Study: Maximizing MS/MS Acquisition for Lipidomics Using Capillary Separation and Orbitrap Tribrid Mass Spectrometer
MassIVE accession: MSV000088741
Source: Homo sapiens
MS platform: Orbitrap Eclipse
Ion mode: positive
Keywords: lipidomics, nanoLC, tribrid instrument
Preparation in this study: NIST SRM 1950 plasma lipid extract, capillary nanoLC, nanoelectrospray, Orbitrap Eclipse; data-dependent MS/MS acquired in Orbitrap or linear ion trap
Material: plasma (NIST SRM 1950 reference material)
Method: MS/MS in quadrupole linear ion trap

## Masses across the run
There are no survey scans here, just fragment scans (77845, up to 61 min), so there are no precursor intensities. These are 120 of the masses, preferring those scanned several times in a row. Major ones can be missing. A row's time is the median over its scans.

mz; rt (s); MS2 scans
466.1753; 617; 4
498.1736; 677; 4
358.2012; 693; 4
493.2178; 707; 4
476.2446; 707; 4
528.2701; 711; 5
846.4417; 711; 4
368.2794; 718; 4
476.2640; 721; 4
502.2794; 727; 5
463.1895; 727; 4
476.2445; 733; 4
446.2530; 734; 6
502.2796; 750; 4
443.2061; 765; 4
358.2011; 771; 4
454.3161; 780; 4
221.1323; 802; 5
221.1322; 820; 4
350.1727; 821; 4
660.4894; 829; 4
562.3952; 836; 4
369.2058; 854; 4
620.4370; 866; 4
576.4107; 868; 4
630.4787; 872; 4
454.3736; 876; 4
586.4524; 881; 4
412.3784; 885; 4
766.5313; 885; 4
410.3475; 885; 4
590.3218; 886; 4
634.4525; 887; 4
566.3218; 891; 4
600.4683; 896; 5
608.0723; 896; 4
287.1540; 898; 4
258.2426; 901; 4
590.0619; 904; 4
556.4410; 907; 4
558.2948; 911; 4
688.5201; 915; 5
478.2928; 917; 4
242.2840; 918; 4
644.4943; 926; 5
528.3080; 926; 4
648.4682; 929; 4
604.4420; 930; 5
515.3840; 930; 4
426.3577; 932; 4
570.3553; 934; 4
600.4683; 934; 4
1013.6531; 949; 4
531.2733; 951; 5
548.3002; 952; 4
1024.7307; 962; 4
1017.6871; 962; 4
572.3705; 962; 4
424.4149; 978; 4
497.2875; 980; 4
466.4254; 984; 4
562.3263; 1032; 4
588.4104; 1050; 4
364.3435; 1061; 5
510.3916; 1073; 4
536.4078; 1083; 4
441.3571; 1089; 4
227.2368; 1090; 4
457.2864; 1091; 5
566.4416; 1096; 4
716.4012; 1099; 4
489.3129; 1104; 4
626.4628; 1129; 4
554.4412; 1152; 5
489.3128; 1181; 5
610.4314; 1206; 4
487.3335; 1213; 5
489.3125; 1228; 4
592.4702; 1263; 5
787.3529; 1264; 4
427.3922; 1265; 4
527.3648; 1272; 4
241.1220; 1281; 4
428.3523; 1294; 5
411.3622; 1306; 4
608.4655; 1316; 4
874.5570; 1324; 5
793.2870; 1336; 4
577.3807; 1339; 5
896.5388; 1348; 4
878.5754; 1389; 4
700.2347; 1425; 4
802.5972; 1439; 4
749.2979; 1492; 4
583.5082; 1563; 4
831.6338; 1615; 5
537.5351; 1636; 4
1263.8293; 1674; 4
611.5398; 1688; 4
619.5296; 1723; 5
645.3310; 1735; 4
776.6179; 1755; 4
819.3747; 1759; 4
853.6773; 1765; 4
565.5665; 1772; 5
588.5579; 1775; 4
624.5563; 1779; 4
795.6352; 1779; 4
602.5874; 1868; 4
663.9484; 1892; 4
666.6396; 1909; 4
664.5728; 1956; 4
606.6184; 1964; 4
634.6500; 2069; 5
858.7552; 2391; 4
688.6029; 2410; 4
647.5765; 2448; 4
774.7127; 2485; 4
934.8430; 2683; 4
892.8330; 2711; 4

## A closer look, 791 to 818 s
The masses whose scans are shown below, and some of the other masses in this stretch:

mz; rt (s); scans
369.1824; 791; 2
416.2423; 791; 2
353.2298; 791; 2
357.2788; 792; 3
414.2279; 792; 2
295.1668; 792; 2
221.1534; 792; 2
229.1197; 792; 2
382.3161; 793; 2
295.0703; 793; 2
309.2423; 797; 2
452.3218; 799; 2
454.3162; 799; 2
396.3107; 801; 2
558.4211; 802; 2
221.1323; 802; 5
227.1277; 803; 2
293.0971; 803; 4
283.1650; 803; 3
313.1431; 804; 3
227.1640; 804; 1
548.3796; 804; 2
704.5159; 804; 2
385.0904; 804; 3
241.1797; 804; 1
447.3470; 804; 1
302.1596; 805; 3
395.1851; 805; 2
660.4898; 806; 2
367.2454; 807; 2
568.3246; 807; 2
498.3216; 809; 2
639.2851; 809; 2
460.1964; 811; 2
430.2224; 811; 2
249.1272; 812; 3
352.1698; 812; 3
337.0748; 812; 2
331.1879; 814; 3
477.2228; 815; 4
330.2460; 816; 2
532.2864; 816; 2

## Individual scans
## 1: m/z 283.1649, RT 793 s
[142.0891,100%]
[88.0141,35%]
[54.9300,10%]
Tentative composition C14H23N2O4+. A better scan would help confirm this. Some main peaks are unassigned, so the spectrum may be mixed.

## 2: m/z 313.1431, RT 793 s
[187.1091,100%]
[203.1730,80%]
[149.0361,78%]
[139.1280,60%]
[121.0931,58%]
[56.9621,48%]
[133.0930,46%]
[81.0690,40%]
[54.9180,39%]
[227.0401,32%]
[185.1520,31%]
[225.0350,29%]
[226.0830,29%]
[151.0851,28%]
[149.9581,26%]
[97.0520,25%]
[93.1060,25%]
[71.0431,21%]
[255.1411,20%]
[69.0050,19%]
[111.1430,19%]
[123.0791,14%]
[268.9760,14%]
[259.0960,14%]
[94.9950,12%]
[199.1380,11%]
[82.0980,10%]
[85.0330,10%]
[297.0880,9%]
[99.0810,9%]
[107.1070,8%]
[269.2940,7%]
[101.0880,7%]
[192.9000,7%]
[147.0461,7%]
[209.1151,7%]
Tentative composition C19H21O4+. A better scan would help confirm this. Some main peaks are unassigned, so the spectrum may be mixed.

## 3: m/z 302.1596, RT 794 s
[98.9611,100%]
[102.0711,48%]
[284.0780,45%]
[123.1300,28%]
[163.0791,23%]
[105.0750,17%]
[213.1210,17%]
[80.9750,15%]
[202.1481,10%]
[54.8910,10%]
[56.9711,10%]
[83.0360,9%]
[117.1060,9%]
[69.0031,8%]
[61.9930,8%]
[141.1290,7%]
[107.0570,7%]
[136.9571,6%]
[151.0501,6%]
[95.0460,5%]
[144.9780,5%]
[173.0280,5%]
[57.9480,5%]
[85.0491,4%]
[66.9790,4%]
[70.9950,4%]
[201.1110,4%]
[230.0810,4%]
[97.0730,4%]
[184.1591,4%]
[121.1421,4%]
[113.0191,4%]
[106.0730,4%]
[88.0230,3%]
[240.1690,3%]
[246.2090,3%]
Composition C14H24NO6+; not identified further. A better scan would help confirm this. Some main peaks are unassigned, so the spectrum may be mixed.

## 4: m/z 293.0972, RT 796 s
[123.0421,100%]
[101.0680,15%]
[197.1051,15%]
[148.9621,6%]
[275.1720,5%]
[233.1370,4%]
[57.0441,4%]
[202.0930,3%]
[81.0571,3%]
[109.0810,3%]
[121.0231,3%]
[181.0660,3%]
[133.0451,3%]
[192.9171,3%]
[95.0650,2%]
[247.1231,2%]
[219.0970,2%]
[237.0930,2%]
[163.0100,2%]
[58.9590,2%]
Composition C19H14FO2+; not identified further. A better scan would help confirm this. Some main peaks are unassigned, so the spectrum may be mixed.

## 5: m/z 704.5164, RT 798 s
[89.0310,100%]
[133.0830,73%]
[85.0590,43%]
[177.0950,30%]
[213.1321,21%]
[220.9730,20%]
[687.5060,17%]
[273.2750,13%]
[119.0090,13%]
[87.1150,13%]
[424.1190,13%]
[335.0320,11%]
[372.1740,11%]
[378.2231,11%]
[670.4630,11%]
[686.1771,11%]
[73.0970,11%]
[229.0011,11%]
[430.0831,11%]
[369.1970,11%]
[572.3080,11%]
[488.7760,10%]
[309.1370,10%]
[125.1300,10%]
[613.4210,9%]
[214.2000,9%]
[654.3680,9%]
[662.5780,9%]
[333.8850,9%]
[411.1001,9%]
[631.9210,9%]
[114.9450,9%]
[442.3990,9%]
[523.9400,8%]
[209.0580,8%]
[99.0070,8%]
No confident match or formula.

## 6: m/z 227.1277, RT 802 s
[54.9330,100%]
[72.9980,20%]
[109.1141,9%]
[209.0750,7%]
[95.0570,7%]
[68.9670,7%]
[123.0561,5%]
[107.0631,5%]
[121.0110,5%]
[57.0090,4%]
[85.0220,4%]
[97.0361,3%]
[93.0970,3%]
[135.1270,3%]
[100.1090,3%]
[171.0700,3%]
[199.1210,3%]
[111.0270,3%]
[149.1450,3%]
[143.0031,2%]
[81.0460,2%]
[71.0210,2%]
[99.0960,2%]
Composition C12H19O4+; not identified further. A better scan would help confirm this. Some main peaks are unassigned, so the spectrum may be mixed.

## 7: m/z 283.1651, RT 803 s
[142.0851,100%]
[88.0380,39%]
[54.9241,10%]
Tentative composition C14H23N2O4+. A better scan would help confirm this.

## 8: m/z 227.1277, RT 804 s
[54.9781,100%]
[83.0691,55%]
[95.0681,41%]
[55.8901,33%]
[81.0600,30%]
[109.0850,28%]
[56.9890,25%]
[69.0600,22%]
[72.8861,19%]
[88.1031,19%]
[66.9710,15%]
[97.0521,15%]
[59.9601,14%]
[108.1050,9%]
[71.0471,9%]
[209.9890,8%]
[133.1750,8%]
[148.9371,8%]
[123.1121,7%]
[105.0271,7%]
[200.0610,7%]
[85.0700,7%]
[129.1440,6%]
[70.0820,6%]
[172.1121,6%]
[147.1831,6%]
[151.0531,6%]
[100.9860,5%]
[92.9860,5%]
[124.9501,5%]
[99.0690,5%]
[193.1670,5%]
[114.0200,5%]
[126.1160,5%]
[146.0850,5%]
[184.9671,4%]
Composition C12H19O4+; not identified further. A better scan would help confirm this. Some main peaks are unassigned, so the spectrum may be mixed.

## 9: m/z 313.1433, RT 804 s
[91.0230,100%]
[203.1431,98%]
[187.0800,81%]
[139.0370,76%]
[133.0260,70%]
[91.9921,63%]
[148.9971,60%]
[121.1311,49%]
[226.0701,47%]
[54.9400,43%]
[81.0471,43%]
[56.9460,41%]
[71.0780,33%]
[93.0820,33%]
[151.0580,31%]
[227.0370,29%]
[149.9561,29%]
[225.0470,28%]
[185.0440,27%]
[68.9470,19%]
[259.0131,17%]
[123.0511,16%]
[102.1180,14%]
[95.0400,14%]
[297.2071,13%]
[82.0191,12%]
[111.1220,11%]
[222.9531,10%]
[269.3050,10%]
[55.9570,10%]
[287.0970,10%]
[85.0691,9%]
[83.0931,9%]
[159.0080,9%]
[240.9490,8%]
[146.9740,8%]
Tentative composition C19H21O4+. A better scan would help confirm this. Some main peaks are unassigned, so the spectrum may be mixed.

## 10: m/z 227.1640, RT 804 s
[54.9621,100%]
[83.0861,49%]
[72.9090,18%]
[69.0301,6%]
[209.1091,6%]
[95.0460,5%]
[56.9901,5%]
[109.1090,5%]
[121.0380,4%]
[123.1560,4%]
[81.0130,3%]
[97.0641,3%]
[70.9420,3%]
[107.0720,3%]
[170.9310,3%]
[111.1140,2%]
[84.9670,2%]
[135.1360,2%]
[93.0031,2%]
Tentative composition C13H23O3+. Some main peaks are unassigned, so the spectrum may be mixed.

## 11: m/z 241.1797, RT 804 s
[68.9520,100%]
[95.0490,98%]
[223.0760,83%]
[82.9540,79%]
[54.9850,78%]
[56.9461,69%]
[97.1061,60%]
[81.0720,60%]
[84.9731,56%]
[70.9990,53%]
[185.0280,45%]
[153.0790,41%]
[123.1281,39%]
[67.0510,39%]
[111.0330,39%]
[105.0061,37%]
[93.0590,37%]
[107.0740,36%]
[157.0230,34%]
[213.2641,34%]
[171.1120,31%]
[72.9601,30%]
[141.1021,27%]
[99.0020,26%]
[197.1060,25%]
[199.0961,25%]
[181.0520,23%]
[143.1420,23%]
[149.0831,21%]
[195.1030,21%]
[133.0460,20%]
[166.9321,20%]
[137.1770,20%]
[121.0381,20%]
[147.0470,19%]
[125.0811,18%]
Unassigned.

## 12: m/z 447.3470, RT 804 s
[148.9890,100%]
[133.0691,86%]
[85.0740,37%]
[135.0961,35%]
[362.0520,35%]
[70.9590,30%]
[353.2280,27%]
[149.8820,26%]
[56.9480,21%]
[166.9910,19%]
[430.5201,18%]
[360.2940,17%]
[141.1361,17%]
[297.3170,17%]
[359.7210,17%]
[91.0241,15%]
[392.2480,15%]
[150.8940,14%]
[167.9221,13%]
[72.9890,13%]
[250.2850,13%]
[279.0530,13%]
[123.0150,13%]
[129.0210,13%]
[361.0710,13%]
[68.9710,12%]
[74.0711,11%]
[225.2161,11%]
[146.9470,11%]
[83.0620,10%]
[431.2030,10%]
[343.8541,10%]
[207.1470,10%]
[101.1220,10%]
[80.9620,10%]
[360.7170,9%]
Tentative composition C28H47O4+. Some main peaks are unassigned, so the spectrum may be mixed.

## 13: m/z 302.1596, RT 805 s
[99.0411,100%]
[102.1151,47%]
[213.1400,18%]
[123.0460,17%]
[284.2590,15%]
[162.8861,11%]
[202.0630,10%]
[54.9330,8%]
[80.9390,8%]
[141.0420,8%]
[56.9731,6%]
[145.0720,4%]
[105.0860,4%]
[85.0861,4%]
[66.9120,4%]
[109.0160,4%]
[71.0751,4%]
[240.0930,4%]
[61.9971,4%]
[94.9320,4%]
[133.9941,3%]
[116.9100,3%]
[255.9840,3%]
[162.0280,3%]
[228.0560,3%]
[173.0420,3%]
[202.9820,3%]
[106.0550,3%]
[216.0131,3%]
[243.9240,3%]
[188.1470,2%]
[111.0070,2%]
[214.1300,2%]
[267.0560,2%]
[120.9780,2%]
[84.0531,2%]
Composition C14H24NO6+; not identified further. A better scan would help confirm this. Some main peaks are unassigned, so the spectrum may be mixed.

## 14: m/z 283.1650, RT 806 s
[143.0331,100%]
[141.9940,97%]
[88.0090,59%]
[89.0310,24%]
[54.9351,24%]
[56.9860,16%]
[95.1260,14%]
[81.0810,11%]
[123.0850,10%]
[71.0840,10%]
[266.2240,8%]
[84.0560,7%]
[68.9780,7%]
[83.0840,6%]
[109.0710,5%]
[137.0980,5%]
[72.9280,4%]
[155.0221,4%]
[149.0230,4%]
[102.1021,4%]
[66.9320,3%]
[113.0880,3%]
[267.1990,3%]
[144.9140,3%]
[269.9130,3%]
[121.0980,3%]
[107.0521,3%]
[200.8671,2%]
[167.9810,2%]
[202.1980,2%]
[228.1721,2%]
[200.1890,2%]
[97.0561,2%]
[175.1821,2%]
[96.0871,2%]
Tentative composition C14H23N2O4+. A better scan would help confirm this. Some main peaks are unassigned, so the spectrum may be mixed.

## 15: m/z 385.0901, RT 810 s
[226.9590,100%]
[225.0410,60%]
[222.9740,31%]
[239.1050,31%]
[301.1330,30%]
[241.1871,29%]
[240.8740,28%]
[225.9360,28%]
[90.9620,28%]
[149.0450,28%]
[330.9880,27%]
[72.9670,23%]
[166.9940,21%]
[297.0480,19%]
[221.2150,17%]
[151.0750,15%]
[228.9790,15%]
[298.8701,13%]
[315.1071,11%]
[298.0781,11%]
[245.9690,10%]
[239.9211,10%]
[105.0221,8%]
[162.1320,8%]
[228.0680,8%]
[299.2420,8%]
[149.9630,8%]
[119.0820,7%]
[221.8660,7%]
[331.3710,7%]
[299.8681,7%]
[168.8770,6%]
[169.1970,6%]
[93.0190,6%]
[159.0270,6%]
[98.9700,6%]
Not annotated.

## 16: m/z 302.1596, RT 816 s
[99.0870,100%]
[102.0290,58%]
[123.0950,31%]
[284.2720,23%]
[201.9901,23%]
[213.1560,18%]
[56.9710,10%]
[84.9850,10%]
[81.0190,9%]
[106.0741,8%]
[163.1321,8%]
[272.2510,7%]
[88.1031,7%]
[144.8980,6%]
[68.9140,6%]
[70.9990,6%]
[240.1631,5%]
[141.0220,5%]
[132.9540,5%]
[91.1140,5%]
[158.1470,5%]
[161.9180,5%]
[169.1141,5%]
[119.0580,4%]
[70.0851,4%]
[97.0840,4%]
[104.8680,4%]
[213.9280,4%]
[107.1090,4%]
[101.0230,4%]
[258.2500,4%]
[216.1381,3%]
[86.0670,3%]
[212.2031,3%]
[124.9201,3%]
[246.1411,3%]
Composition C14H24NO6+; not identified further. A better scan would help confirm this.

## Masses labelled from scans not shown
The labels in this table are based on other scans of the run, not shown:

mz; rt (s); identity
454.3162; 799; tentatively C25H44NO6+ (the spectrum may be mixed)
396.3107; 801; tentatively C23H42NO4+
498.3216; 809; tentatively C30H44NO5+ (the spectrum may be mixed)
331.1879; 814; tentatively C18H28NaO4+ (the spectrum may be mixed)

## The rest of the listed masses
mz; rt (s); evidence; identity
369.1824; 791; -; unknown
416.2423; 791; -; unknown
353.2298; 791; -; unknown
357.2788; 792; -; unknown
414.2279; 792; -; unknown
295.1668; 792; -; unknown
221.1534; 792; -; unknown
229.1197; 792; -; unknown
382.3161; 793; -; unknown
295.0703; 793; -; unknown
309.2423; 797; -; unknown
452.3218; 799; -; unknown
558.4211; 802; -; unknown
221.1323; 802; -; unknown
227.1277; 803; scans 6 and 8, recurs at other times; probably C12H19O4+ (the spectrum may be mixed) (perhaps background, or a peak's tail)
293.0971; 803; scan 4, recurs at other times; probably C19H14FO2+ (the spectrum may be mixed) (perhaps background, or a peak's tail)
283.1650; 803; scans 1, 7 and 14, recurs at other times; tentatively C14H23N2O4+ (the spectrum may be mixed) (perhaps background, or a peak's tail)
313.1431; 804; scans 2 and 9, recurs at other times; tentatively C19H21O4+ (the spectrum may be mixed) (perhaps background, or a peak's tail)
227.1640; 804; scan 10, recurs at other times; tentatively C13H23O3+ (the spectrum may be mixed) (perhaps background, or a peak's tail)
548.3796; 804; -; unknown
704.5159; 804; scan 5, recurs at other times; unknown (perhaps background, or a peak's tail)
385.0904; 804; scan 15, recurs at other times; unknown (perhaps background, or a peak's tail)
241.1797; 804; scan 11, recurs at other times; unknown (perhaps background, or a peak's tail)
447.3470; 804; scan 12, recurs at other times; tentatively C28H47O4+ (the spectrum may be mixed) (perhaps background, or a peak's tail)
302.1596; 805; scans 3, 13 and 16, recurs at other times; probably C14H24NO6+ (the spectrum may be mixed) (perhaps background, or a peak's tail)
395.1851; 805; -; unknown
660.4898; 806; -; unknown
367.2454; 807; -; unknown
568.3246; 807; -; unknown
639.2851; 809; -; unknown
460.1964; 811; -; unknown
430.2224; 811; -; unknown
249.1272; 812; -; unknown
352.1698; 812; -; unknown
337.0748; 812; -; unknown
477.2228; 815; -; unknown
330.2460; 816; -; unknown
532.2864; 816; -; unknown